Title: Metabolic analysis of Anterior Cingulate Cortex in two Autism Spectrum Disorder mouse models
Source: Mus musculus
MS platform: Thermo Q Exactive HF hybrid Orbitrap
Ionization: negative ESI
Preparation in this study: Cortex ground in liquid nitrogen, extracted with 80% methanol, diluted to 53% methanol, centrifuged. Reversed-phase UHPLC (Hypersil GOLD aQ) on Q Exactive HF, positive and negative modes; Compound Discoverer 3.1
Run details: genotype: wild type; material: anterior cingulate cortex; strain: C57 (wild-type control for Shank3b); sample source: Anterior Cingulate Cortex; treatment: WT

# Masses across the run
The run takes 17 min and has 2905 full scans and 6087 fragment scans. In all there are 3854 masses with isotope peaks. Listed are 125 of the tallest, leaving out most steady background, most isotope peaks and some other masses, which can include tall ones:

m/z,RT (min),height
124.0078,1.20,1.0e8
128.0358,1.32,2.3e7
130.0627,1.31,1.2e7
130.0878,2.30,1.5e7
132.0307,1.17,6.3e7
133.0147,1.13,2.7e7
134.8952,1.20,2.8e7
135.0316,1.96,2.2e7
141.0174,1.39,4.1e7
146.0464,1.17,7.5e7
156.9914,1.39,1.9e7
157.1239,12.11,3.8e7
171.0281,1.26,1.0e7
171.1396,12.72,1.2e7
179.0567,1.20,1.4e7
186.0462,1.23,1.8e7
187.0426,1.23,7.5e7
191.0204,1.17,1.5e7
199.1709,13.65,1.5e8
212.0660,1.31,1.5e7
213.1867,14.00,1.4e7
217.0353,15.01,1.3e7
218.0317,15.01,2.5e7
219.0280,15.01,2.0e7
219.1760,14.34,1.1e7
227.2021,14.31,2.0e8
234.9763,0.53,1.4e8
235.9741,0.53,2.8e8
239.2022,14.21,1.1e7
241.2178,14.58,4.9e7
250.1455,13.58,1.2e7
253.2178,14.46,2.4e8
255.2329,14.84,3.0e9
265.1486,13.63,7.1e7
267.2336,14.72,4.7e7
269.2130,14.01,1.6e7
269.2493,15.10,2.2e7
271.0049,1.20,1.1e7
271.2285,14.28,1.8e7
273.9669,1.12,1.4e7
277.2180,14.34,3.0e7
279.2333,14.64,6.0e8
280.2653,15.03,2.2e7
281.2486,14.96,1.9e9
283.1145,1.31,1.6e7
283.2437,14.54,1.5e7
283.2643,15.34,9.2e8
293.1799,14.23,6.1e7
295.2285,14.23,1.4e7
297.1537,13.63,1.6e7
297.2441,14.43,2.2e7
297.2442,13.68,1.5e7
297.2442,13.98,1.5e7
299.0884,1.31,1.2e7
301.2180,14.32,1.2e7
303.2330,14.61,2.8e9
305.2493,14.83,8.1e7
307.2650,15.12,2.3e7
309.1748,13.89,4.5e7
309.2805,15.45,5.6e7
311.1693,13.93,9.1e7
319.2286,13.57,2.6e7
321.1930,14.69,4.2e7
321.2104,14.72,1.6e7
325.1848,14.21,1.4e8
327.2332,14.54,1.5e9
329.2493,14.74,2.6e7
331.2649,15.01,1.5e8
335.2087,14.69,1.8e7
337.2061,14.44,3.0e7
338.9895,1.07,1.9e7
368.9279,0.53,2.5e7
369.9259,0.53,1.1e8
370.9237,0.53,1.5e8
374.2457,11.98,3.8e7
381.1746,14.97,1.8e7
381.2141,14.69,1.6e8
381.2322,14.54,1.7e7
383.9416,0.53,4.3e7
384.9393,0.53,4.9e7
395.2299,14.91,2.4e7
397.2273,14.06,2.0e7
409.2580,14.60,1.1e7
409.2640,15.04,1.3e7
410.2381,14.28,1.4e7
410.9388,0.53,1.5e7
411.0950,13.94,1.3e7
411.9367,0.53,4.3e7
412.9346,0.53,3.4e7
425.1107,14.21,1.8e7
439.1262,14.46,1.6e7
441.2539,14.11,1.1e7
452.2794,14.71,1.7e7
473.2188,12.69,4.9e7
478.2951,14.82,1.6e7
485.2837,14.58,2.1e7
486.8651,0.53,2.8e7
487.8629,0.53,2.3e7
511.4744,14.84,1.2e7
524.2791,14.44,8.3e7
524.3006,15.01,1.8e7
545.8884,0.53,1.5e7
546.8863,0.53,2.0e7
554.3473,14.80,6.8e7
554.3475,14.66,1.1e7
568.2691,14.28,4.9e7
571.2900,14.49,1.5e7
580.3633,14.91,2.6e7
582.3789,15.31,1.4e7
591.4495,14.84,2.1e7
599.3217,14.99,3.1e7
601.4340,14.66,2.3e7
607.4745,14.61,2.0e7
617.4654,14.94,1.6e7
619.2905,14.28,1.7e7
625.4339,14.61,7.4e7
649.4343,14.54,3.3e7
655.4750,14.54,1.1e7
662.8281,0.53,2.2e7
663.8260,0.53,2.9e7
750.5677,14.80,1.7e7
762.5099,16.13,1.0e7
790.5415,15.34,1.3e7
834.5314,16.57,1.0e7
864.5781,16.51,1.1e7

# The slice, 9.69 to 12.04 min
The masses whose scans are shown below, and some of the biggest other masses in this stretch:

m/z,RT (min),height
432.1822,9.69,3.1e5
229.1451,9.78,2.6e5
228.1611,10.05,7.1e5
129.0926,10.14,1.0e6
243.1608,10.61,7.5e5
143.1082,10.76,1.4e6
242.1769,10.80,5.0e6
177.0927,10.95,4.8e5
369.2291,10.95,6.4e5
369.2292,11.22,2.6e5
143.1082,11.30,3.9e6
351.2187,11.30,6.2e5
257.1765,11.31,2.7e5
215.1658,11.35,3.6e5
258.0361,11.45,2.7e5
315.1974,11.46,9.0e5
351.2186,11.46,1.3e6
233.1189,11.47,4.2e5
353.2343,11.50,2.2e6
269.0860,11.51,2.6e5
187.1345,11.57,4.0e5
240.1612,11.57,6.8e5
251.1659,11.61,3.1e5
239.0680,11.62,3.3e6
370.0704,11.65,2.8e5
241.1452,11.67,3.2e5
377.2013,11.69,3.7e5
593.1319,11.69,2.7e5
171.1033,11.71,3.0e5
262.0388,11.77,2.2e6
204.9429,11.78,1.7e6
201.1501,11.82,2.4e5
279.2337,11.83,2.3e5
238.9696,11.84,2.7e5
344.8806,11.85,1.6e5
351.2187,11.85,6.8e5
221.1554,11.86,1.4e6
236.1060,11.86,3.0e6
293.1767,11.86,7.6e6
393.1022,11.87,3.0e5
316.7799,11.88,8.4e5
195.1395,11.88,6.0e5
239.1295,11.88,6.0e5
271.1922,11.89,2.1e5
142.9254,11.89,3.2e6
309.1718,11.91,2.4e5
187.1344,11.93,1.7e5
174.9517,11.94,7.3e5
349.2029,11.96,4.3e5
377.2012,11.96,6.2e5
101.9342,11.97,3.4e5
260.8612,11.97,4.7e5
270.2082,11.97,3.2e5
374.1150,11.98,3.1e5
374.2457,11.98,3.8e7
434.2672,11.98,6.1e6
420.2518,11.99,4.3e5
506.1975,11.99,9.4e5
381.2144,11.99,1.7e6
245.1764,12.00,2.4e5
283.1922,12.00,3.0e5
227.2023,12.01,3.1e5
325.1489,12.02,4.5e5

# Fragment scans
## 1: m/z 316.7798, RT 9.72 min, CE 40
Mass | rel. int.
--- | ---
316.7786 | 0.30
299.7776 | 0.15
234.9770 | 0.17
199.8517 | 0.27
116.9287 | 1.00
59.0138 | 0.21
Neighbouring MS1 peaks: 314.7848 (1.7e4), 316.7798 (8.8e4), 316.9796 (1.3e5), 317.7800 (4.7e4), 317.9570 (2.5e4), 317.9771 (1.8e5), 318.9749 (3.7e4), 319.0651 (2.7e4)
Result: Reads as inorganic or metal-containing ion. The spectrum may be mixed.

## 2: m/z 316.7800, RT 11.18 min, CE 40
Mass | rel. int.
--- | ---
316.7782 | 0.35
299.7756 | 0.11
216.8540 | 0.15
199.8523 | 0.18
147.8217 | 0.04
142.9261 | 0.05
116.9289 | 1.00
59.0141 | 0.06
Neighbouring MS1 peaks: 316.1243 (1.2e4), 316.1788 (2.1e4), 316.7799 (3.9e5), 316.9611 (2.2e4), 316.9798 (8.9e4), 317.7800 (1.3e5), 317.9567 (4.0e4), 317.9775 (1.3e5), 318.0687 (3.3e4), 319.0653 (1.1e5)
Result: Reads as inorganic or metal-containing ion.

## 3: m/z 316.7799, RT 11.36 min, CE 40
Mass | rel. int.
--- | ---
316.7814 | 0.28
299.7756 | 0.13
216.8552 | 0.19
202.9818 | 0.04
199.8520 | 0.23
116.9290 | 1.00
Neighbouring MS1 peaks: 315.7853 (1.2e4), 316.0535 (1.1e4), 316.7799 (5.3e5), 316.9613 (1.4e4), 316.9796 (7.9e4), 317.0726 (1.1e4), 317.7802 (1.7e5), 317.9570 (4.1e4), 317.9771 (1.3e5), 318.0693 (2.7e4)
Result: Reads as inorganic or metal-containing ion.

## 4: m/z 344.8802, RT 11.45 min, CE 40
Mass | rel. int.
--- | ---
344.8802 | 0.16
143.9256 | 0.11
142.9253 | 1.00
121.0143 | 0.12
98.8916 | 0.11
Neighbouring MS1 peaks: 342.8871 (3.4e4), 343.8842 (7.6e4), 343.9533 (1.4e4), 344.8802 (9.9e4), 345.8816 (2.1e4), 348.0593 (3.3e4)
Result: Reads as inorganic or metal-containing ion.

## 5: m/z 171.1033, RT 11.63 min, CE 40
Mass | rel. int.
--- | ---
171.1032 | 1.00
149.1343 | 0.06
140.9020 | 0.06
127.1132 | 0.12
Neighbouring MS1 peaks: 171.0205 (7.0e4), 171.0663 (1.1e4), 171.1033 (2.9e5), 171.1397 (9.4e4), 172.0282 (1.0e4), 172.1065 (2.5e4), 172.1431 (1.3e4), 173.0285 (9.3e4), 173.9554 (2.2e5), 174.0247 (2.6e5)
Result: Composition C9H15O3-; not identified further.
Annotated peaks: 127.1132 C8H15O- (CO2 lost); 171.1032 C9H15O3- precursor

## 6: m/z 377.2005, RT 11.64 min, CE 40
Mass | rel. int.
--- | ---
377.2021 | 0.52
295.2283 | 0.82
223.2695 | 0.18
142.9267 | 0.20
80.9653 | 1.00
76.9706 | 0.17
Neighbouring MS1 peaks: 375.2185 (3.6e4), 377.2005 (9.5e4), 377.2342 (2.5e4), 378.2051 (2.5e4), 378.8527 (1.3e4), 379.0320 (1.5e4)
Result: Composition C18H33O6S-; not identified further.
Annotated peaks: 76.9706 CHO2S-; 80.9653 HO3S-; 295.2283 C18H31O3- (H2O3S lost); 377.2021 C18H33O6S- precursor

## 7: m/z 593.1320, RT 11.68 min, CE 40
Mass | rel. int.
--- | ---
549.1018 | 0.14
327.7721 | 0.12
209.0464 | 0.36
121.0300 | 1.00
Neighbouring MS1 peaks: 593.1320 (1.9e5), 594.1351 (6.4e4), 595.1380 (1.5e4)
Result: Likely formula C30H26O13 ([M-H]-, ion C30H25O13-).
Possible structures for C30H26O13 [M-H]- (probability): O=C(O)c1ccc(C(=O)OCCOC(=O)c2ccc(C(=O)OCCOC(=O)c3ccc(C(=O)OCCO)cc3)cc2)cc1, p=0.29; none of these, p=0.71
Annotated peaks: 121.0300 C7H5O2-; 209.0464 C10H9O5-

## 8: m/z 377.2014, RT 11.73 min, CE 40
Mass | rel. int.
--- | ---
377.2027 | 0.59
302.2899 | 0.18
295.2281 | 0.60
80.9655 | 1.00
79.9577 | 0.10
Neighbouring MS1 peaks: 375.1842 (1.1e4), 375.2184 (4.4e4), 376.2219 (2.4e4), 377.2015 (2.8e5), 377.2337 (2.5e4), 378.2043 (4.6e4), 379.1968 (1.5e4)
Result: Composition C18H33O6S-; not identified further.
Annotated peaks: 80.9655 HO3S-; 295.2281 C18H31O3- (H2O3S lost); 377.2027 C18H33O6S- precursor

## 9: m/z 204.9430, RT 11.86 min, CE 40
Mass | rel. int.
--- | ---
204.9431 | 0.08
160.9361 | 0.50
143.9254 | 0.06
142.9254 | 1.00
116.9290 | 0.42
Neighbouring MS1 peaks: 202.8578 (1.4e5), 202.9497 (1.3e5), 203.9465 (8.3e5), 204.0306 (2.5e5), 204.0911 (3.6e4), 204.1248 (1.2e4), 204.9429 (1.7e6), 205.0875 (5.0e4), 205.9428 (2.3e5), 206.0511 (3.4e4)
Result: Reads as inorganic or metal-containing ion.

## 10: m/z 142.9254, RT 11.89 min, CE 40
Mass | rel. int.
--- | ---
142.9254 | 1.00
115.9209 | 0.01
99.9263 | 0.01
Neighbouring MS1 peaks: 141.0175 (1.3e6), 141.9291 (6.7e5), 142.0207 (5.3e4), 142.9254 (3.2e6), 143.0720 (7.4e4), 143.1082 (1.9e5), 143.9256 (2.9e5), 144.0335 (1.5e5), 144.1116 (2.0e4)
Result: Ion formula probably C3BrN2-.

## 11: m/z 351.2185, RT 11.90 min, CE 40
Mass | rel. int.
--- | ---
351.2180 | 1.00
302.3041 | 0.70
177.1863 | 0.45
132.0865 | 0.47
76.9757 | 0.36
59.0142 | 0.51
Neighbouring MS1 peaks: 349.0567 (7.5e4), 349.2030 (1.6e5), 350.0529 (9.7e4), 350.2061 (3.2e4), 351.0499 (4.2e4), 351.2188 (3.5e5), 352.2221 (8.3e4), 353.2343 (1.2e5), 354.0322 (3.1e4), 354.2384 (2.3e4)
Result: Ion formula probably C20H31O5-. A better scan would help confirm this. Some main peaks are unassigned, so the spectrum may be mixed.

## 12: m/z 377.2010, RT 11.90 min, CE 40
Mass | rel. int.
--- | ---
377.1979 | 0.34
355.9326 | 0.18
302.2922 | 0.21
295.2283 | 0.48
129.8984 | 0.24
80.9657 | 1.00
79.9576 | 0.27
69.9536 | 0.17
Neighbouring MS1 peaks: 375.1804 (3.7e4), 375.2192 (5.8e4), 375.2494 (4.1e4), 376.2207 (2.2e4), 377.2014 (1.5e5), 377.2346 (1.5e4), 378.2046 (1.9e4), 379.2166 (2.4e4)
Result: Composition C18H33O6S-; not identified further.
Annotated peaks: 80.9657 HO3S-; 295.2283 C18H31O3- (H2O3S lost); 377.1979 C18H33O6S- precursor

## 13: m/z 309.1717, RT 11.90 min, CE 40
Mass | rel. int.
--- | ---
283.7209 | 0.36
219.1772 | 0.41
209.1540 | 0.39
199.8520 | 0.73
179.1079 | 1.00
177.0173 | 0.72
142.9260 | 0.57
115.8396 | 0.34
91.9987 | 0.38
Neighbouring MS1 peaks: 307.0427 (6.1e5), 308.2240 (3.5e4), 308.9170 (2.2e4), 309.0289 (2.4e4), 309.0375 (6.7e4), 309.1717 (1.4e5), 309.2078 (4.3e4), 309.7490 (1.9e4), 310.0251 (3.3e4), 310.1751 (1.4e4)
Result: Ion formula probably C17H25O5-. Some main peaks are unassigned, so the spectrum may be mixed. The spectrum may be mixed.

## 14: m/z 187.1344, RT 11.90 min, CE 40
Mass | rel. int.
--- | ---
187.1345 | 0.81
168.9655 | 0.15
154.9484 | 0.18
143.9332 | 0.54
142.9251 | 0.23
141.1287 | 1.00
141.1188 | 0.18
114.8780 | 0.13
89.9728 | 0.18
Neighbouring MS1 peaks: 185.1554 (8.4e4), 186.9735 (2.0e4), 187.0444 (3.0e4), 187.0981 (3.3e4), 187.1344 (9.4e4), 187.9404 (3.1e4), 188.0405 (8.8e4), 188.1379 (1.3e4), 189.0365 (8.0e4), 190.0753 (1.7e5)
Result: Composition C10H19O3-; not identified further.

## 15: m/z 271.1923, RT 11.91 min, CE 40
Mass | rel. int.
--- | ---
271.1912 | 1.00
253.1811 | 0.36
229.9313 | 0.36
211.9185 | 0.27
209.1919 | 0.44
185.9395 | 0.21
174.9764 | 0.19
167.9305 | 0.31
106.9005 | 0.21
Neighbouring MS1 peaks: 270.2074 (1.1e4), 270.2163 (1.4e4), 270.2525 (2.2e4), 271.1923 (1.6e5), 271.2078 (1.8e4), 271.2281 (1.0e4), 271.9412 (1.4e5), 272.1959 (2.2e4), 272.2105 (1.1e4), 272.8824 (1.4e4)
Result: Tentatively the lipid FA 15:1;O2 (C15H28O4, [M-H]-). The spectrum may be mixed.

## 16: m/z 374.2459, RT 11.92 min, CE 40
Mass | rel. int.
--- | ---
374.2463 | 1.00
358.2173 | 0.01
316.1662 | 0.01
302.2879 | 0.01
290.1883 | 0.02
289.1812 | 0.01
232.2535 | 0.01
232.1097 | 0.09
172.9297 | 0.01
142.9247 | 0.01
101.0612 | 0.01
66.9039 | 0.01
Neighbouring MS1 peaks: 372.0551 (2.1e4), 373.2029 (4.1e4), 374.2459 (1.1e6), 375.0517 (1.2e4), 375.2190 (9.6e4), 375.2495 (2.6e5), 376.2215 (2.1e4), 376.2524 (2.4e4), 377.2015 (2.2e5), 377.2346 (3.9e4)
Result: [M-H]- of C21H33N3O3; best candidate, uncertain: CC(C)(C)C(=O)Nc1cc(NC(=O)C(C)(C)C)cc(NC(=O)C(C)(C)C)c1. Class: Benzene and substituted derivatives.
Possible structures for C21H33N3O3 [M-H]- (probability): CC(C)(C)C(=O)Nc1cc(NC(=O)C(C)(C)C)cc(NC(=O)C(C)(C)C)c1, p=0.64; CC(C)(C)C(=O)Nc1ccc(NC(=O)C(C)(C)C)c(NC(=O)C(C)(C)C)c1, p=0.03; none of these, p=0.33
Annotated peaks: 101.0612 C5H9O2-; 232.1097 C12H14N3O2-; 289.1812 C18H25O3- (C3H7N3 lost); 290.1883 C16H24N3O2- (C5H8O lost); 374.2463 C21H32N3O3- precursor

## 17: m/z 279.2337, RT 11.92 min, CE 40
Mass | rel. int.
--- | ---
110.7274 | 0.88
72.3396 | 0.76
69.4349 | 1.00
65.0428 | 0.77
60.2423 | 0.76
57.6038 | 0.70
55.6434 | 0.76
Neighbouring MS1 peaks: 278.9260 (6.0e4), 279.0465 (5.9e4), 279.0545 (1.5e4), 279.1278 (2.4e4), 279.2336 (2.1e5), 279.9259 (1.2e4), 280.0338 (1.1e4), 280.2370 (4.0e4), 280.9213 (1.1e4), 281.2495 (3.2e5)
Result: Composition C18H31O2-; not identified further. A better scan would help confirm this. Some main peaks are unassigned, so the spectrum may be mixed.

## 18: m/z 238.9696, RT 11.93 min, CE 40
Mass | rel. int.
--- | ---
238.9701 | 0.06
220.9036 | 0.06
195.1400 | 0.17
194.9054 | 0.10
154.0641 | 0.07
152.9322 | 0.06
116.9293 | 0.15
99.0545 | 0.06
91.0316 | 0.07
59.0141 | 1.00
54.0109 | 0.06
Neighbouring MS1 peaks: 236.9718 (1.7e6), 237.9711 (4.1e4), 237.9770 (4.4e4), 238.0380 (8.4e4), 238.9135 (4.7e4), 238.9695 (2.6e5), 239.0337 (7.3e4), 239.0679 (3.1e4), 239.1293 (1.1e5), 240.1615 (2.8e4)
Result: Formula candidates: C6H7O6S2- 0.48. The spectrum may be mixed.

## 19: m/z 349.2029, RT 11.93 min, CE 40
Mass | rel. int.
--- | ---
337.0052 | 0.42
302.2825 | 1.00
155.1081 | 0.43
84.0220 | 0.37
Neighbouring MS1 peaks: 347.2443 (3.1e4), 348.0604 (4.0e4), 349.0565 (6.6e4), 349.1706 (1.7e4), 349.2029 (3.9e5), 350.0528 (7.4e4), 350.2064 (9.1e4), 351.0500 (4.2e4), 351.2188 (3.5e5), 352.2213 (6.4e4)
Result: Ion formula probably C20H29O5-. Some main peaks are unassigned, so the spectrum may be mixed.

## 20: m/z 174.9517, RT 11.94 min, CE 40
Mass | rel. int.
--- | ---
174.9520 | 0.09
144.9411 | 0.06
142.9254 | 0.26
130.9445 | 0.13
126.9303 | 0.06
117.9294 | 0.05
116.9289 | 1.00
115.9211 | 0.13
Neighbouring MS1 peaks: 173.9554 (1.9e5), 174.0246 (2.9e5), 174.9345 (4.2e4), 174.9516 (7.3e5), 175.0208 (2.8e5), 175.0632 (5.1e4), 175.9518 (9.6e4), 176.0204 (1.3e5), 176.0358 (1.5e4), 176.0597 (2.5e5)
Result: Reads as inorganic or metal-containing ion.

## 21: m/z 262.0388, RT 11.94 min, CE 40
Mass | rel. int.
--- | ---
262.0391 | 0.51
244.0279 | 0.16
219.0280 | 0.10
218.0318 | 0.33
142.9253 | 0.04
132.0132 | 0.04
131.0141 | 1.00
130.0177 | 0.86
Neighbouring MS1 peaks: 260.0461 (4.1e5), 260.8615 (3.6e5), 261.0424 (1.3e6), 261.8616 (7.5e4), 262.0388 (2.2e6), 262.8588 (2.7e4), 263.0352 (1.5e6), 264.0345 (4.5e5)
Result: Reads as metal adduct ion.

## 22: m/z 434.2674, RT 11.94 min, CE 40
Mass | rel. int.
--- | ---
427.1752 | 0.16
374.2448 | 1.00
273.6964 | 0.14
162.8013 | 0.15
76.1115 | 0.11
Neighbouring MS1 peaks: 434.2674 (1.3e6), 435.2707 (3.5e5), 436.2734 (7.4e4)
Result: Elutes with scan 16, and the two masses fit one molecule, C21H33N3O3, as [M-H]- there and [M+CH3COO]- here. So this ion is probably C23H36N3O5-.

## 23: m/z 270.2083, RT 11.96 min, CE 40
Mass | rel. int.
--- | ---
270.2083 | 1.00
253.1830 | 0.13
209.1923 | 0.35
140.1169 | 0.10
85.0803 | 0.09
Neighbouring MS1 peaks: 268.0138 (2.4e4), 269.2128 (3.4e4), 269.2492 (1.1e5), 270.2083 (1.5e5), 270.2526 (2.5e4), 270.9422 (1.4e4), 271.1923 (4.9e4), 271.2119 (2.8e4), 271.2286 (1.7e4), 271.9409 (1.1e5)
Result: Composition C15H28NO3-; not identified further.
Annotated peaks: 209.1923 C14H25O- (CH3NO2 lost); 270.2083 C15H28NO3- precursor

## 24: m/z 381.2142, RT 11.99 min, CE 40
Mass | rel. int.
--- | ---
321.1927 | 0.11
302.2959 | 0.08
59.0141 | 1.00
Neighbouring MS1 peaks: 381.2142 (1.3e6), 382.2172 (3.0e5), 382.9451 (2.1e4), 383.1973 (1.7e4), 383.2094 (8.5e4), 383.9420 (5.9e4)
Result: Ion formula probably C17H33O9-. A better scan would help confirm this.
Annotated peaks: 59.0141 C2H3O2-; 321.1927 C15H29O7- (C2H4O2 lost)

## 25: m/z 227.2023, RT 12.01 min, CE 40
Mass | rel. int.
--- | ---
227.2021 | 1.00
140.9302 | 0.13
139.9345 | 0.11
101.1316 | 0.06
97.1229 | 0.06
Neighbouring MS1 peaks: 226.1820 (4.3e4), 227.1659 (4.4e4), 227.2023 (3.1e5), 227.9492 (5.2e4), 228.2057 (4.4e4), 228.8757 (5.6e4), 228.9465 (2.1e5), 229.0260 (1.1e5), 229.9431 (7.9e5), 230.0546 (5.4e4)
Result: Composition C14H27O2-; not identified further.

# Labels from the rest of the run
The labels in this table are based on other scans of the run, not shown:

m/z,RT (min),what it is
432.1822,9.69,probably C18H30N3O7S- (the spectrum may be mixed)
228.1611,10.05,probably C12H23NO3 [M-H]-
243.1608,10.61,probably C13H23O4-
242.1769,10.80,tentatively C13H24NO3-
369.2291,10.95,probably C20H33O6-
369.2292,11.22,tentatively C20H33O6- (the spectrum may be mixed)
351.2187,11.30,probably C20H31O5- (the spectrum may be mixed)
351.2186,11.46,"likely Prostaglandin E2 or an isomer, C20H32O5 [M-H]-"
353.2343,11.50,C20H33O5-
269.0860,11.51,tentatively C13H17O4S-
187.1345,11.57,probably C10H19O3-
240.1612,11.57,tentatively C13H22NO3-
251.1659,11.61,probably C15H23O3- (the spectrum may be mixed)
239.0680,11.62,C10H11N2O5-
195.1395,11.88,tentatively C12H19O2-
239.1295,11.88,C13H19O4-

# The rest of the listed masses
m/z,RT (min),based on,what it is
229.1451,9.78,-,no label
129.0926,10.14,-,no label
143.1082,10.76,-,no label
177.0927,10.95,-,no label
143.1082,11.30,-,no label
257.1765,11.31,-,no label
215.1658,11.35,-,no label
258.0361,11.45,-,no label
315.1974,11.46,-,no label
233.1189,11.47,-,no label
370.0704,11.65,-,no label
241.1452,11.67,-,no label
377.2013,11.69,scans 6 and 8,C18H33O6S-
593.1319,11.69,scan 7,probably C30H26O13 [M-H]-
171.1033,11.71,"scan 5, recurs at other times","C9H15O3- (perhaps background, or a peak's tail)"
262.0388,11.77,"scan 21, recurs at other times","probably a metal adduct ion (perhaps background, or a peak's tail)"
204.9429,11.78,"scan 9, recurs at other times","probably an inorganic or metal-containing ion (perhaps background, or a peak's tail)"
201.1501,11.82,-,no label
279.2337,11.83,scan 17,probably C18H31O2- (the spectrum may be mixed)
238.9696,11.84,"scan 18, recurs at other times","no label (perhaps background, or a peak's tail)"
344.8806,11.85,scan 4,probably an inorganic or metal-containing ion
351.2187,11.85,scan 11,tentatively C20H31O5- (the spectrum may be mixed)
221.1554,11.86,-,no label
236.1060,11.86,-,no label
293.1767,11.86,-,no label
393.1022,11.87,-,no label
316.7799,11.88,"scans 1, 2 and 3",probably an inorganic or metal-containing ion
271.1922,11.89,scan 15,"tentatively FA 15:1;O2, C15H28O4 [M-H]- (the spectrum may be mixed)"
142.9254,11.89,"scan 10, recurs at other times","tentatively C3BrN2- (perhaps background, or a peak's tail)"
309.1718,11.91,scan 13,tentatively C17H25O5- (the spectrum may be mixed)
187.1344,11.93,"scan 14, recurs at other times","probably C10H19O3- (perhaps background, or a peak's tail)"
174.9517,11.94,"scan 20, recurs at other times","probably an inorganic or metal-containing ion (perhaps background, or a peak's tail)"
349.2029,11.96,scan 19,tentatively C20H29O5- (the spectrum may be mixed)
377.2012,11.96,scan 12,C18H33O6S-
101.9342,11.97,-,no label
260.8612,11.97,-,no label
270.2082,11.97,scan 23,C15H28NO3-
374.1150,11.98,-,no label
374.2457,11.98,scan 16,"tentatively CC(C)(C)C(=O)Nc1cc(NC(=O)C(C)(C)C)cc(NC(=O)C(C)(C)C)c1, C21H33N3O3 [M-H]-, usually a lab contaminant"
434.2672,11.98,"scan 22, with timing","probably [M+CH3COO]- of the molecule that gives 374.2457 (C21H33N3O3), usually a lab contaminant"
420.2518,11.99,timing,"probably [M+HCOO]- of the molecule that gives 374.2457 (C21H33N3O3), usually a lab contaminant"
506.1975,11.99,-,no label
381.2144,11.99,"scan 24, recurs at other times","tentatively C17H33O9- (perhaps background, or a peak's tail)"
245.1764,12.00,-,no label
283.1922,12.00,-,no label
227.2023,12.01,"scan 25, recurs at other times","probably C14H27O2- (perhaps background, or a peak's tail)"
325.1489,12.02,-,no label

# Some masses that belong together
- At 11.98 min, 3 masses probably come from one molecule, tentatively CC(C)(C)C(=O)Nc1cc(NC(=O)C(C)(C)C)cc(NC(=O)C(C)(C)C)c1 (C21H33N3O3), usually a lab contaminant: 374.2457 [M-H]-, 420.2518 [M+HCOO]- and 434.2672 [M+CH3COO]-.